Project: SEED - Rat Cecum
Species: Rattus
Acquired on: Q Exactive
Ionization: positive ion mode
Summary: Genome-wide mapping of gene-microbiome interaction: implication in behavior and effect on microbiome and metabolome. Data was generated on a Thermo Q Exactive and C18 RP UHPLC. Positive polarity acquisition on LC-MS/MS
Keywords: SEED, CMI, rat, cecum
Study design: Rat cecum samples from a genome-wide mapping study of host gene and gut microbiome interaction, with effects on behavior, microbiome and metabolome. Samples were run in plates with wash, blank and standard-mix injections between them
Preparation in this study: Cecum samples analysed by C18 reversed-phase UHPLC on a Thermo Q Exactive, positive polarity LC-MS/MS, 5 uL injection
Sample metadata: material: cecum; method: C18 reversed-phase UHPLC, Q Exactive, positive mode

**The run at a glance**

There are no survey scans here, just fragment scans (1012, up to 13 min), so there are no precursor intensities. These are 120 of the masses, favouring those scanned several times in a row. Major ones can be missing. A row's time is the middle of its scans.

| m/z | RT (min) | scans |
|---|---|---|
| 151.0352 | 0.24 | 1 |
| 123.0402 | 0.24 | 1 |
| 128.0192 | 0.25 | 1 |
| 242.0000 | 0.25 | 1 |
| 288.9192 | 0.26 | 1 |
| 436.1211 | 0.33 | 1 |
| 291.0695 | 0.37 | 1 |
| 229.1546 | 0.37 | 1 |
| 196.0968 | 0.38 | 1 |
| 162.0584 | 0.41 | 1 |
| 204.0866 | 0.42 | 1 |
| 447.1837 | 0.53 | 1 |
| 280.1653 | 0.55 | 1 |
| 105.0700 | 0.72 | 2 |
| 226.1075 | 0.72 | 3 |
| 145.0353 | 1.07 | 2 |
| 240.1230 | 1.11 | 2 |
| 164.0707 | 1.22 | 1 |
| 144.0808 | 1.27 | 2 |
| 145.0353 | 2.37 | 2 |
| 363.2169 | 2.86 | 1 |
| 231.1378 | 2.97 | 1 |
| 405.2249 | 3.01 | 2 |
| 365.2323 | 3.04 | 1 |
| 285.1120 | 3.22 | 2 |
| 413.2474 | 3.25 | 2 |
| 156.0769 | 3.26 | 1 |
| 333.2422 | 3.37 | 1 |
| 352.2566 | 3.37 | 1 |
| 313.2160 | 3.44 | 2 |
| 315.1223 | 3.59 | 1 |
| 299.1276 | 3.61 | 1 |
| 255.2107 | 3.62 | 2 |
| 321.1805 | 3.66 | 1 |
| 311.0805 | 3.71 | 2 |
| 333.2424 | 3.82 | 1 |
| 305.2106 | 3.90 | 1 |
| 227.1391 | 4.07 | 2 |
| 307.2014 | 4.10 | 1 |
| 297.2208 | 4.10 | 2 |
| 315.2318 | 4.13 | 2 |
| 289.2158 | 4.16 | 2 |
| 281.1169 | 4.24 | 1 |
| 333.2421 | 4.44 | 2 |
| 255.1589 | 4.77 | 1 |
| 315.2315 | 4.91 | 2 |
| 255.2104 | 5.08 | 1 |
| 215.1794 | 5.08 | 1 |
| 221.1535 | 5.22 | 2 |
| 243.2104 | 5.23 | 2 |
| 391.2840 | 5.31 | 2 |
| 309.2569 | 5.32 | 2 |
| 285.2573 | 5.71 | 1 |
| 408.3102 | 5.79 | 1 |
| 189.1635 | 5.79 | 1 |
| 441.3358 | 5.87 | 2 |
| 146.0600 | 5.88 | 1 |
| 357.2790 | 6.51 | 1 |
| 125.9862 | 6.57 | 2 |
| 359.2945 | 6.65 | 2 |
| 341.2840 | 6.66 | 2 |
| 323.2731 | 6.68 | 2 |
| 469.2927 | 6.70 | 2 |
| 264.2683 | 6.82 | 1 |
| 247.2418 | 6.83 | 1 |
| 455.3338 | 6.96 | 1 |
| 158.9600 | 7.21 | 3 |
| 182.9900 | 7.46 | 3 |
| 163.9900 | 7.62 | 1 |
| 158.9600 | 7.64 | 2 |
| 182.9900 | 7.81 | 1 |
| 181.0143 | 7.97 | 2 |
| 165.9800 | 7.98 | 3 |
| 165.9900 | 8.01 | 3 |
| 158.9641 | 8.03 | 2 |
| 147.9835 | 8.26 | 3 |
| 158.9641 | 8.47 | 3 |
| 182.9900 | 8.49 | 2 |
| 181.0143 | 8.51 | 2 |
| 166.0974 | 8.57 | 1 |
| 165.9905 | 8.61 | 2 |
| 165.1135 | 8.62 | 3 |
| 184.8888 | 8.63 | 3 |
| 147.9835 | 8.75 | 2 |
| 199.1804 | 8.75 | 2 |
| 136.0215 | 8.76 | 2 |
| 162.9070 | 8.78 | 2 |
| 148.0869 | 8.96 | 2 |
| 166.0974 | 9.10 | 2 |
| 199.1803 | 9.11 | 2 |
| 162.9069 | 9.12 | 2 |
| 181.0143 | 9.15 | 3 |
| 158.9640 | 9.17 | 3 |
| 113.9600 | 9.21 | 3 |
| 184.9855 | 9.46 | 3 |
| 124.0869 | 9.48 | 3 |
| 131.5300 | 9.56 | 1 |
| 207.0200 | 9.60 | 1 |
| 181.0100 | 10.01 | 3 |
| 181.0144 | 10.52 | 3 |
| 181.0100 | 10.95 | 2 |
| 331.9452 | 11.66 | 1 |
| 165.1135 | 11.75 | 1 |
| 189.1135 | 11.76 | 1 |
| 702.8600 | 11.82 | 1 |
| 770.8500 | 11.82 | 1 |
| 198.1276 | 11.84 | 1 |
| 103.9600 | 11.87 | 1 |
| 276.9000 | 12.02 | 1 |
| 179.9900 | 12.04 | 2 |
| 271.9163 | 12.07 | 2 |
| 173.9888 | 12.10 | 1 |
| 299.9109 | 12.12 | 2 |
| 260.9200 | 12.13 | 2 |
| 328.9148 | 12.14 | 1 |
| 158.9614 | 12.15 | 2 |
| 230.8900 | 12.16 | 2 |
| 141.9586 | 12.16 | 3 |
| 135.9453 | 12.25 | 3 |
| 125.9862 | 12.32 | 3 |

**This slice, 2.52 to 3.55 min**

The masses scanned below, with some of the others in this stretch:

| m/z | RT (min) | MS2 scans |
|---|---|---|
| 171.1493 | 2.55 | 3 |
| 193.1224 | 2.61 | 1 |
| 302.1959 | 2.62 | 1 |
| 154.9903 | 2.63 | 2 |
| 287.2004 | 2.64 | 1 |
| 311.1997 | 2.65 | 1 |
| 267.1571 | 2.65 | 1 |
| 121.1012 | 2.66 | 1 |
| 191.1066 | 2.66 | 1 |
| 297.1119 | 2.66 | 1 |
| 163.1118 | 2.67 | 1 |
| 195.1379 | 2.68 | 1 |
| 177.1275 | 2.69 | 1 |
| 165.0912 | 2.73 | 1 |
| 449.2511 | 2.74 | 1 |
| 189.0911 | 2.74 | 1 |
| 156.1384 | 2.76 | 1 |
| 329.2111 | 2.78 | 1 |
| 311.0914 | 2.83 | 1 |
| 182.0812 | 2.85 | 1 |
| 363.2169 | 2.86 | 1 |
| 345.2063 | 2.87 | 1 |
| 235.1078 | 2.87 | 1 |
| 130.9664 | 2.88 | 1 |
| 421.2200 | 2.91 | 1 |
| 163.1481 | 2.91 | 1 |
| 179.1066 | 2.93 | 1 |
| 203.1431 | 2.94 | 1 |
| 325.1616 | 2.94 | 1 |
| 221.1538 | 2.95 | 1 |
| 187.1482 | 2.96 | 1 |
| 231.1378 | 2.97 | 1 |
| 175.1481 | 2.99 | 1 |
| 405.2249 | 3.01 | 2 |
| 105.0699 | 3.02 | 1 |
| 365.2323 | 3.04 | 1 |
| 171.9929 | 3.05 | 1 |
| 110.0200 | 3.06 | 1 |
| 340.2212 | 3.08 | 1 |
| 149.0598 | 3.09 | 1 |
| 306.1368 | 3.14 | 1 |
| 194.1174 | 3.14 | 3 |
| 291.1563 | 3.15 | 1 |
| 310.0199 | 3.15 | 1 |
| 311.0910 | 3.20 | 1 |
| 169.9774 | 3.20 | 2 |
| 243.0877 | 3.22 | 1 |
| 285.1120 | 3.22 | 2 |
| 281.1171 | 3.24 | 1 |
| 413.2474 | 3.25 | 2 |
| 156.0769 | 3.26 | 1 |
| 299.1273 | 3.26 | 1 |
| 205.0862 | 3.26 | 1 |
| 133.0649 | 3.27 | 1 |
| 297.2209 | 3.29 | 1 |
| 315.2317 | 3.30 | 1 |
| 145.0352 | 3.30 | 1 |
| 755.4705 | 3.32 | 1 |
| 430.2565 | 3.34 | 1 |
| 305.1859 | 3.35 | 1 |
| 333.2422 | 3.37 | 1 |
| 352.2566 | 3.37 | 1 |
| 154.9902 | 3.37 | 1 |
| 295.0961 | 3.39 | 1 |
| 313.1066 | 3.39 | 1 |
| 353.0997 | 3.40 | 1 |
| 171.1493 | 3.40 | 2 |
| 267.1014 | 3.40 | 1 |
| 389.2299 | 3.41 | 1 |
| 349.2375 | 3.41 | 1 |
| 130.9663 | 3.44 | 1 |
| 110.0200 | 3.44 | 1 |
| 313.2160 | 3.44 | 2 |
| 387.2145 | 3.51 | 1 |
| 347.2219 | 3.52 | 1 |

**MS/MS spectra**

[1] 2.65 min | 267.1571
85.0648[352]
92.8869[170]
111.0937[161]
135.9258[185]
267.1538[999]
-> Ion formula probably C13H24NaO4+. A better scan would help confirm this.

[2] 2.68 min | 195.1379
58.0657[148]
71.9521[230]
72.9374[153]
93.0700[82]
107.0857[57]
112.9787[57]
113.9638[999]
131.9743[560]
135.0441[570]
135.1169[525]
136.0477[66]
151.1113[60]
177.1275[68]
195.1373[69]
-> Likely formula C12H18O2 ([M+H]+, ion C12H19O2+). Some main peaks are unassigned, so the spectrum may be mixed.

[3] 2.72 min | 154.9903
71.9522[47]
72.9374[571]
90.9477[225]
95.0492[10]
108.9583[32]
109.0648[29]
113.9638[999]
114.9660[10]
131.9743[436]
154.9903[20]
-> Reads as inorganic or metal-containing ion.

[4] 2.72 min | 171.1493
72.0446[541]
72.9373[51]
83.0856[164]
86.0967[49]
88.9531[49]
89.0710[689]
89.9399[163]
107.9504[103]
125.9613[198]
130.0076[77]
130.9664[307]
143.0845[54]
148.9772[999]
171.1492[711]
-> Ion formula probably C9H19N2O+.

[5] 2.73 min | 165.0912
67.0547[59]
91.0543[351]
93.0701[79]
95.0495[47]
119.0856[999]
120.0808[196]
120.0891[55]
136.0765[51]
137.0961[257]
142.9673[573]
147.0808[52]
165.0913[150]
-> Neutral losses: CO to 137.0961, CH2O2 to 119.0856. Fragments with one fitting formula: 137.0961 C9H13O+, 120.0808 C8H10N+, 119.0856 C9H11+, 93.0701 C7H9+, 91.0543 C7H7+, 67.0547 C5H7+. Often a marker: 120.0808 (phenylalanine immonium), 91.0543 (benzyl or tropylium); isomers are possible. No formula scored well. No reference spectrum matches.

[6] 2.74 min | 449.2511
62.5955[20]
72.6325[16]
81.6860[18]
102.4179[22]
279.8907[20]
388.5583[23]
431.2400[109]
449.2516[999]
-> The ion is C23H38NaO7+. A better scan would help confirm this.

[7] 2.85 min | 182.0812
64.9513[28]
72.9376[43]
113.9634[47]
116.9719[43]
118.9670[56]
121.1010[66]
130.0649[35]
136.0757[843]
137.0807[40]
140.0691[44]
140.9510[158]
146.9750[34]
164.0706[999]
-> Likely formula C9H11NO3 ([M+H]+, ion C9H12NO3+).
Annotated peaks: 164.0706: C9H10NO2+ | 136.0757: C8H10NO+
Chance of each structure for C9H11NO3 [M+H]+: Tyrosine, NC(Cc1ccc(O)cc1)C(=O)O, p=13% | other, p=87%

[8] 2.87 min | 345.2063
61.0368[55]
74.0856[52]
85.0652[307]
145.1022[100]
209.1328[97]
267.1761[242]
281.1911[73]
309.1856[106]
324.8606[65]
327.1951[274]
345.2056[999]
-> The ion is C21H29O4+.
Annotated peaks: 345.2056: C21H29O4+ (precursor) | 327.1951: C21H27O3+ | 309.1856: C21H25O2+ | 209.1328: C16H17+ | 85.0652: C5H9O+

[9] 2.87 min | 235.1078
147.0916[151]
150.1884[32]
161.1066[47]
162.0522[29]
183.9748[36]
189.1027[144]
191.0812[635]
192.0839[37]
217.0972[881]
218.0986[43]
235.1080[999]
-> Tentatively 4-(2-hydroxyethyl)-6,7-dimethyl-1H-quinoxaline-2,3-dione, Cc1cc2[nH]c(=O)c(=O)n(CCO)c2cc1C (C12H14N2O3, [M+H]+).
Annotated peaks: 235.1080: C12H15N2O3+ (precursor) | 217.0972: C12H13N2O2+ | 191.0812: C10H11N2O2+ | 189.1027: C11H13N2O+ | 161.1066: C10H13N2+ | 147.0916: C9H11N2+
Chance of each structure for C12H14N2O3 [M+H]+: 4-(2-hydroxyethyl)-6,7-dimethyl-1H-quinoxaline-2,3-dione, Cc1cc2[nH]c(=O)c(=O)n(CCO)c2cc1C, p=56% | other, p=44%

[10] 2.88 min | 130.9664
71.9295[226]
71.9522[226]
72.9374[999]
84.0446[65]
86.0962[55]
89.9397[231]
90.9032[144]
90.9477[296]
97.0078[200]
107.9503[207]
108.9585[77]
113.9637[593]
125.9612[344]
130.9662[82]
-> Reads as inorganic or metal-containing ion.

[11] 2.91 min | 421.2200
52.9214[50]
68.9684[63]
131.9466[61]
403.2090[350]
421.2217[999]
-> Ion formula probably C21H34NaO7+.
Annotated peaks: 421.2217: C21H34NaO7+ (precursor) | 403.2090: C21H32NaO6+

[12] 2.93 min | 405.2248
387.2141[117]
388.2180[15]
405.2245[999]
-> Likely formula C21H34O6 ([M+Na]+, ion C21H34NaO6+).
Annotated peaks: 405.2245: C21H34NaO6+ (precursor) | 387.2141: C21H32NaO5+
Chance of each structure for C21H34O6 [M+Na]+: Sarcostin, CC(O)C1(O)CCC2(O)C3(O)CC=C4CC(O)CCC4(C)C3CC(O)C12C, p=16% | CC(O)C1(O)CCC2(O)C3CC=C4CC(O)CCC4(C)C3C(O)C2(O)C1C, p=3% | other, p=81%

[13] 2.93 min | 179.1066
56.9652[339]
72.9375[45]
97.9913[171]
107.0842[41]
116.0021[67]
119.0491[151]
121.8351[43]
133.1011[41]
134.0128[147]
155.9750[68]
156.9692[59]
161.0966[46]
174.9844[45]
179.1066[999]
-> The ion is C11H15O2+. A better scan would help confirm this.

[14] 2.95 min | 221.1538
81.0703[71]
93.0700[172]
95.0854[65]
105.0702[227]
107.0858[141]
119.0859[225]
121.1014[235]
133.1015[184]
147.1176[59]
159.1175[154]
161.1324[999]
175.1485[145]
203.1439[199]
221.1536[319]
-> Likely formula C14H20O2 ([M+H]+, ion C14H21O2+).
Annotated peaks: 221.1536: C14H21O2+ (precursor) | 203.1439: C14H19O+ | 175.1485: C13H19+ | 161.1324: C12H17+ | 159.1175: C12H15+ | 147.1176: C11H15+ | 133.1015: C10H13+ | 121.1014: C9H13+ | 119.0859: C9H11+ | 107.0858: C8H11+ | 105.0702: C8H9+ | 95.0854: C7H11+ | 93.0700: C7H9+ | 81.0703: C6H9+

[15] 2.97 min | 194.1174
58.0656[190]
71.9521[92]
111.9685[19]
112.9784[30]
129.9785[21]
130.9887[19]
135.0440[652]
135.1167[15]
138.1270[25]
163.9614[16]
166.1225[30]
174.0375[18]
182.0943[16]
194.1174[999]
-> Tentatively (4-carboxyphenyl)methyl-trimethylazanium, C[N+](C)(C)Cc1ccc(C(=O)O)cc1 (C11H16NO2, [M]+).
Annotated peaks: 194.1174: C11H16NO2+ (precursor) | 166.1225: C10H16NO+ | 135.0440: C8H7O2+ | 58.0656: C3H8N+
Chance of each structure for C11H16NO2 [M]+: (4-carboxyphenyl)methyl-trimethylazanium, C[N+](C)(C)Cc1ccc(C(=O)O)cc1, p=56% | (3-carboxyphenyl)methyl-trimethylazanium, C[N+](C)(C)Cc1cccc(C(=O)O)c1, p=6% | other, p=38%

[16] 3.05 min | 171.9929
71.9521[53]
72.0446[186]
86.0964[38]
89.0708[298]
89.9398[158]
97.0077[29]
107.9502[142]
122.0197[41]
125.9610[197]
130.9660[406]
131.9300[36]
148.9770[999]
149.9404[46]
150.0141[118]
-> Reads as inorganic or metal-containing ion.

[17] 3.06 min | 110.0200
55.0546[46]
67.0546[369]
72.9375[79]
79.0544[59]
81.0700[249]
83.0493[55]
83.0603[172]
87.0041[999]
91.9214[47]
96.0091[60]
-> Reads as inorganic or metal-containing ion. A better scan would help confirm this.

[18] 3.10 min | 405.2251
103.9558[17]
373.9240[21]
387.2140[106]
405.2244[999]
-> Ion formula probably C21H34NaO6+.
Annotated peaks: 405.2244: C21H34NaO6+ (precursor) | 387.2140: C21H32NaO5+
Chance of each structure for C21H34O6 [M+Na]+: Stemphyloxin I, CCC(CO)C1C(C)(O)C(=O)C2CC(C)(O)CC(C)C2C1(C)C(=O)C=CO, p=33% | Bicycloalternarene B, CC(=CCCC(C)(O)C1CC2=C(CCC(O)C2=O)O1)CCC(O)C(C)(C)O, p=4% | other, p=63%

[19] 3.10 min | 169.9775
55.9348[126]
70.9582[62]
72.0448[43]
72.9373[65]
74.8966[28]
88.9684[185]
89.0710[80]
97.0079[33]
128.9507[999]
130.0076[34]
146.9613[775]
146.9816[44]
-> Reads as inorganic or metal-containing ion.

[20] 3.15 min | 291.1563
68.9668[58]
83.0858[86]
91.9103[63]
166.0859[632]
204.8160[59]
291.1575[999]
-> Ion formula probably C15H24NaO4+. A better scan would help confirm this.

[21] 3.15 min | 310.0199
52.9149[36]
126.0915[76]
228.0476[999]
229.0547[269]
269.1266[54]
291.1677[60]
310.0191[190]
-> Ion formula probably C13H12NO4S2+.
Annotated peaks: 310.0191: C13H12NO4S2+ (precursor) | 229.0547: C13H11NOS+• | 228.0476: C13H10NOS+

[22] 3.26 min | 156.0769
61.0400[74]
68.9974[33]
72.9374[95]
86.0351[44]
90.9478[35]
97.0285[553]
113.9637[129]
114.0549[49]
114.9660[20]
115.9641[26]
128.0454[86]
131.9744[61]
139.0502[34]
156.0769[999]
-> Likely formula C6H9N3O2 ([M+H]+, ion C6H10N3O2+).
Annotated peaks: 156.0769: C6H10N3O2+ (precursor) | 139.0502: C6H7N2O2+ | 128.0454: C4H6N3O2+ | 114.0549: C5H8NO2+ | 97.0285: C5H5O2+ | 68.9974: C3HO2+
Chance of each structure for C6H9N3O2 [M+H]+: 5-ethyl-2-imino-1,3-diazinane-4,6-dione, CCC1C(=O)NC(=N)NC1=O, p=34% | 2-amino-3,5,6,7a-tetrahydrofuro[2,3-d]pyrimidin-4-ol, NC1=NC2OCCC2=C(O)N1, p=4% | other, p=62%

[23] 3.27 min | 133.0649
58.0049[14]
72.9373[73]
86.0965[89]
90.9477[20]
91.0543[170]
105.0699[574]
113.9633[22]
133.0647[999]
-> Neutral losses: CO to 105.0699, C2H2O to 91.0543. Fragments with one fitting formula: 105.0699 C8H9+, 91.0543 C7H7+, 86.0965 C5H12N+. Often a marker: 91.0543 (benzyl or tropylium), 86.0965 (leucine or isoleucine immonium); isomers are possible. No formula scored well. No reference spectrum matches.

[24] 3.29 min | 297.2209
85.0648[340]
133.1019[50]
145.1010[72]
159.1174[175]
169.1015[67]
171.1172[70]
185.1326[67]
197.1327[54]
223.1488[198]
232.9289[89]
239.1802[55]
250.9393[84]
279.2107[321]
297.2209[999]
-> The ion is C21H29O+. A better scan would help confirm this.
Annotated peaks: 297.2209: C21H29O+ (precursor) | 279.2107: C21H27+ | 239.1802: C18H23+ | 223.1488: C17H19+ | 197.1327: C15H17+ | 185.1326: C14H17+ | 171.1172: C13H15+ | 169.1015: C13H13+ | 159.1174: C12H15+ | 145.1010: C11H13+ | 133.1019: C10H13+ | 85.0648: C5H9O+

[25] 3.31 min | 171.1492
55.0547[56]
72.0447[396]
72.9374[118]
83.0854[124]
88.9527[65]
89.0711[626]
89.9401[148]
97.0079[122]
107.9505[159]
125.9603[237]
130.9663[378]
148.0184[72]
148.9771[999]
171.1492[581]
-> Ion formula probably C9H19N2O+. Some main peaks are unassigned, so the spectrum may be mixed.

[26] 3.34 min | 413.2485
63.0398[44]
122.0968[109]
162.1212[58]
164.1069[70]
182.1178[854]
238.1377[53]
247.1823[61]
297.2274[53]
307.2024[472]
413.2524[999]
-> Fragments with one fitting formula: 164.1069 C10H14NO+, 122.0968 C8H12N+. No formula scored well. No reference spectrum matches.

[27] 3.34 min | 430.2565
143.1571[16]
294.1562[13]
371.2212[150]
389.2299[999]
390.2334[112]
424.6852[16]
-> Ion formula probably C23H37NNaO5+. This ion alone may not settle the call.
Annotated peaks: 389.2299: C21H34NaO5+ | 371.2212: C23H31O4+

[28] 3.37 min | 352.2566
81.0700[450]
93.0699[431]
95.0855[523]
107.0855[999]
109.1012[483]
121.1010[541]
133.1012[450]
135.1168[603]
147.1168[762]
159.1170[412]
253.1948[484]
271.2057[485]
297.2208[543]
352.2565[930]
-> Fragments with one fitting formula: 147.1168 C11H15+, 135.1168 C10H15+, 133.1012 C10H13+, 121.1010 C9H13+, 109.1012 C8H13+, 107.0855 C8H11+, 95.0855 C7H11+, 93.0699 C7H9+, 81.0700 C6H9+. No formula scored well. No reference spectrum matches.

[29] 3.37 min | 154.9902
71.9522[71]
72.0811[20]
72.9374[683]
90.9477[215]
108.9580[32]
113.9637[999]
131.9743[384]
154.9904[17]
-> Reads as inorganic or metal-containing ion.

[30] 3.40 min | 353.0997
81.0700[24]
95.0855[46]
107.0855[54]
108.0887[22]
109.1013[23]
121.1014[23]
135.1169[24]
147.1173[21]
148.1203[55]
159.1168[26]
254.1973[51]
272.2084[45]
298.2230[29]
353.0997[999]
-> Ion formula probably C18H18NaO6+.

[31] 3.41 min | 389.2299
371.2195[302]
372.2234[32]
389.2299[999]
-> Tentatively Arbaprostil, CCCCCC(C)(O)C=CC1C(O)CC(=O)C1CC=CCCCC(=O)O (C21H34O5, [M+Na]+). Likely class: Fatty Acyls.
Annotated peaks: 389.2299: C21H34NaO5+ (precursor) | 371.2195: C21H32NaO4+
Chance of each structure for C21H34O5 [M+Na]+: Arbaprostil, CCCCCC(C)(O)C=CC1C(O)CC(=O)C1CC=CCCCC(=O)O, p=65% | Prostaglandin E2 methyl ester, CCCCCC(O)C=CC1C(O)CC(=O)C1CC=CCCCC(=O)OC, p=4% | CCCCCC(O)C=CC1C(CCCCCCC(=O)O)=C(C=O)CC1O, p=3% | other, p=28%

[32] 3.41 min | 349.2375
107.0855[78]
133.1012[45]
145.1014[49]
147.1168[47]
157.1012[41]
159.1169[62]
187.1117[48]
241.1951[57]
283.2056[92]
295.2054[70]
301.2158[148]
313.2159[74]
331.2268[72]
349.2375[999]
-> Tentatively Alfadolone, CC12CC(=O)C3C(CCC4CC(O)CCC43C)C1CCC2C(=O)CO (C21H32O4, [M+H]+).
Annotated peaks: 349.2375: C21H33O4+ (precursor) | 331.2268: C21H31O3+ | 313.2159: C21H29O2+ | 301.2158: C20H29O2+ | 295.2054: C21H27O+ | 283.2056: C20H27O+ | 241.1951: C18H25+ | 187.1117: C13H15O+ | 159.1169: C12H15+ | 157.1012: C12H13+ | 147.1168: C11H15+ | 145.1014: C11H13+ | 133.1012: C10H13+ | 107.0855: C8H11+
Chance of each structure for C21H32O4 [M+H]+: Alfadolone, CC12CC(=O)C3C(CCC4CC(O)CCC43C)C1CCC2C(=O)CO, p=61% | CC(=O)C1(O)CCC2C3CCC4CC(O)CCC4(C)C3C(=O)CC21C, p=7% | CC12CCCCC1CCC1C2C2CC3(C(O)O2)C(C(=O)CO)CCC13, p=5% | CC12CCC(O)CC1CCC1C2C(=O)CC2(C)C1CCC(=O)C2(C)O, p=4% | other, p=23%

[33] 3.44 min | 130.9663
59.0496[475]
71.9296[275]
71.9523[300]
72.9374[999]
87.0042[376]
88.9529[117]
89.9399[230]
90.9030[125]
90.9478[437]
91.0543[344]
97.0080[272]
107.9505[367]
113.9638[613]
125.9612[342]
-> Reads as iron adduct ion (FeC2H5NO2+).

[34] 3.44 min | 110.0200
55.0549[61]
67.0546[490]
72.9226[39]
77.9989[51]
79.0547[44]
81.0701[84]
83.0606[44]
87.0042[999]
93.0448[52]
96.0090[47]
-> Reads as inorganic or metal-containing ion. A better scan would help confirm this.

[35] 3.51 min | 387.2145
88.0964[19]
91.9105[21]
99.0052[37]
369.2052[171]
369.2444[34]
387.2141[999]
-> Ion formula probably C21H32NaO5+.

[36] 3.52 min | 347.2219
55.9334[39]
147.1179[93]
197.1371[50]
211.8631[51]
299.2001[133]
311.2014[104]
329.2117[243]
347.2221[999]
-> The ion is C21H31O4+.
Annotated peaks: 347.2221: C21H31O4+ (precursor) | 329.2117: C21H29O3+ | 311.2014: C21H27O2+ | 299.2001: C20H27O2+

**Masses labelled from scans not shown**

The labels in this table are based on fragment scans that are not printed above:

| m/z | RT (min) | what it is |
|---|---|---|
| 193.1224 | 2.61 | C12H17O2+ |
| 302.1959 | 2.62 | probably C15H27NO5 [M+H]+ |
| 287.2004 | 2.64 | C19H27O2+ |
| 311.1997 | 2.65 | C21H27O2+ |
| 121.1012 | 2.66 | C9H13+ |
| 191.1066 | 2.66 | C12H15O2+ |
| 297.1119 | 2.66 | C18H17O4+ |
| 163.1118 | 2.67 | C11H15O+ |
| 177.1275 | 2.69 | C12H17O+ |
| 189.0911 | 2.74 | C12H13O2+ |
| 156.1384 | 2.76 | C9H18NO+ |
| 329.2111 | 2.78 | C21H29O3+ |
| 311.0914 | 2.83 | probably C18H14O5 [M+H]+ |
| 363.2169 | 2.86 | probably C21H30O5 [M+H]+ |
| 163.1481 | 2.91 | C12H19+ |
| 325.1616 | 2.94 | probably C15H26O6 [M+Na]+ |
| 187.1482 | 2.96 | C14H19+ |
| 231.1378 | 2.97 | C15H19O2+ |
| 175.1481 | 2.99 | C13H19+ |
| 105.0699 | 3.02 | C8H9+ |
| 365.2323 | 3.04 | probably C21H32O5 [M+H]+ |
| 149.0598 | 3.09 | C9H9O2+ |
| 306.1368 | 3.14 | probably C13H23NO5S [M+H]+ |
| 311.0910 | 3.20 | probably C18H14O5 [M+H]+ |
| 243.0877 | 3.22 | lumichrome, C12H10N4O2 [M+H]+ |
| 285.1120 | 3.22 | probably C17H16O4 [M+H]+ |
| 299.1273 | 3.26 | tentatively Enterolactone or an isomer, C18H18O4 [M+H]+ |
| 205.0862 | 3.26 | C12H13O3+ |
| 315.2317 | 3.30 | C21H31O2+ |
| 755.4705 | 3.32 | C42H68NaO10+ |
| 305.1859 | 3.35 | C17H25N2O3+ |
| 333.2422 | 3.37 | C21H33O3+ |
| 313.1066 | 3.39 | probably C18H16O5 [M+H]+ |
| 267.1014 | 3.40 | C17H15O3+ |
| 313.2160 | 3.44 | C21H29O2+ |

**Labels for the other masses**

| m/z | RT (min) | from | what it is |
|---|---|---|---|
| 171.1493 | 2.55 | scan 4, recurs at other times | tentatively C9H19N2O+ (perhaps background, or a peak's tail) |
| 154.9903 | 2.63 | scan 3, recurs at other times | probably an inorganic or metal-containing ion (perhaps background, or a peak's tail) |
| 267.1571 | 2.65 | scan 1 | tentatively C13H24NaO4+ |
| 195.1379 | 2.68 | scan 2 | probably C12H18O2 [M+H]+ (the spectrum may be mixed) |
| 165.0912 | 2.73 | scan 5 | unassigned |
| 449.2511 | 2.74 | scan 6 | probably C23H38NaO7+ |
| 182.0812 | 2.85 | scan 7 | probably C9H11NO3 [M+H]+ |
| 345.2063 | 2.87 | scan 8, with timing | probably [M+H-H2O]+ of the molecule that gives 363.2169 (C21H30O5) |
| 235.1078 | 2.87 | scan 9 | tentatively 4-(2-hydroxyethyl)-6,7-dimethyl-1H-quinoxaline-2,3-dione, C12H14N2O3 [M+H]+ |
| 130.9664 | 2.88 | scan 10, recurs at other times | probably an inorganic or metal-containing ion (perhaps background, or a peak's tail) |
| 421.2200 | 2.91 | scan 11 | tentatively C21H34NaO7+ |
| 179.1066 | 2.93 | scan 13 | probably C11H15O2+ |
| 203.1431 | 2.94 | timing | probably [M+H-H2O]+ of the molecule that gives 221.1538 (C14H20O2) |
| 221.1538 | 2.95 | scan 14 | probably C14H20O2 [M+H]+ |
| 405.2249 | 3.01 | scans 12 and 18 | probably C21H34O6 [M+Na]+ |
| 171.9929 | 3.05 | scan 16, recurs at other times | probably an inorganic or metal-containing ion (perhaps background, or a peak's tail) |
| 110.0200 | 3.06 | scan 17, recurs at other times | probably an inorganic or metal-containing ion (perhaps background, or a peak's tail) |
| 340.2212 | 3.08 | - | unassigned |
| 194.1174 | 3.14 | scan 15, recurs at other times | tentatively (4-carboxyphenyl)methyl-trimethylazanium, C11H16NO2 [M]+, usually a lab contaminant (perhaps background, or a peak's tail) |
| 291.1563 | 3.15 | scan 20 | tentatively C15H24NaO4+ |
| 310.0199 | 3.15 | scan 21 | tentatively C13H12NO4S2+ |
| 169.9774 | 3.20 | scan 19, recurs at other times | probably an inorganic or metal-containing ion (perhaps background, or a peak's tail) |
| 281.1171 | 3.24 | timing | probably [M+H-H2O]+ of the molecule that gives 299.1273 (tentatively Enterolactone or an isomer) |
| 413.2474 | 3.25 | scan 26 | unassigned |
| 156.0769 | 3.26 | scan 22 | probably C6H9N3O2 [M+H]+ |
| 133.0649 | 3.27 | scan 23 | unassigned |
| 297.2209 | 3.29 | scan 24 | probably C21H29O+ |
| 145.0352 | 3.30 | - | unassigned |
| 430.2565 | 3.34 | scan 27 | tentatively C23H37NNaO5+ |
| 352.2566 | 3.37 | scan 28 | unassigned |
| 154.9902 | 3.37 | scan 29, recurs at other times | probably an inorganic or metal-containing ion (perhaps background, or a peak's tail) |
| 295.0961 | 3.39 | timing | probably [M+H-H2O]+ of the molecule that gives 313.1066 (C18H16O5) |
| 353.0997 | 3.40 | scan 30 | tentatively C18H18NaO6+ |
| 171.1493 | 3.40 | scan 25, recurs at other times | tentatively C9H19N2O+ (the spectrum may be mixed) (perhaps background, or a peak's tail) |
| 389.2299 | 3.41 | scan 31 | tentatively Arbaprostil, C21H34O5 [M+Na]+ |
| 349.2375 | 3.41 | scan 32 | tentatively Alfadolone, C21H32O4 [M+H]+ |
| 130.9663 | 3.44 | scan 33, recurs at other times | probably an iron adduct ion (perhaps background, or a peak's tail) |
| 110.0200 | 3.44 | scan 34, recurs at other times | probably an inorganic or metal-containing ion (perhaps background, or a peak's tail) |
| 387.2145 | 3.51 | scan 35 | tentatively C21H32NaO5+ |
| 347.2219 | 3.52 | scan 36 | C21H31O4+ |

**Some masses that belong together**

- At 2.86 min, 2 masses probably come from one molecule, C21H30O5: 363.2169 [M+H]+ and 345.2063 [M+H-H2O]+.
- At 2.95 min, 2 masses probably come from one molecule, C14H20O2: 221.1538 [M+H]+ and 203.1431 [M+H-H2O]+.
- At 3.26 min, 2 masses probably come from one molecule, tentatively Enterolactone or an isomer (C18H18O4): 299.1273 [M+H]+ and 281.1171 [M+H-H2O]+.
- At 3.39 min, 2 masses probably come from one molecule, C18H16O5: 313.1066 [M+H]+ and 295.0961 [M+H-H2O]+.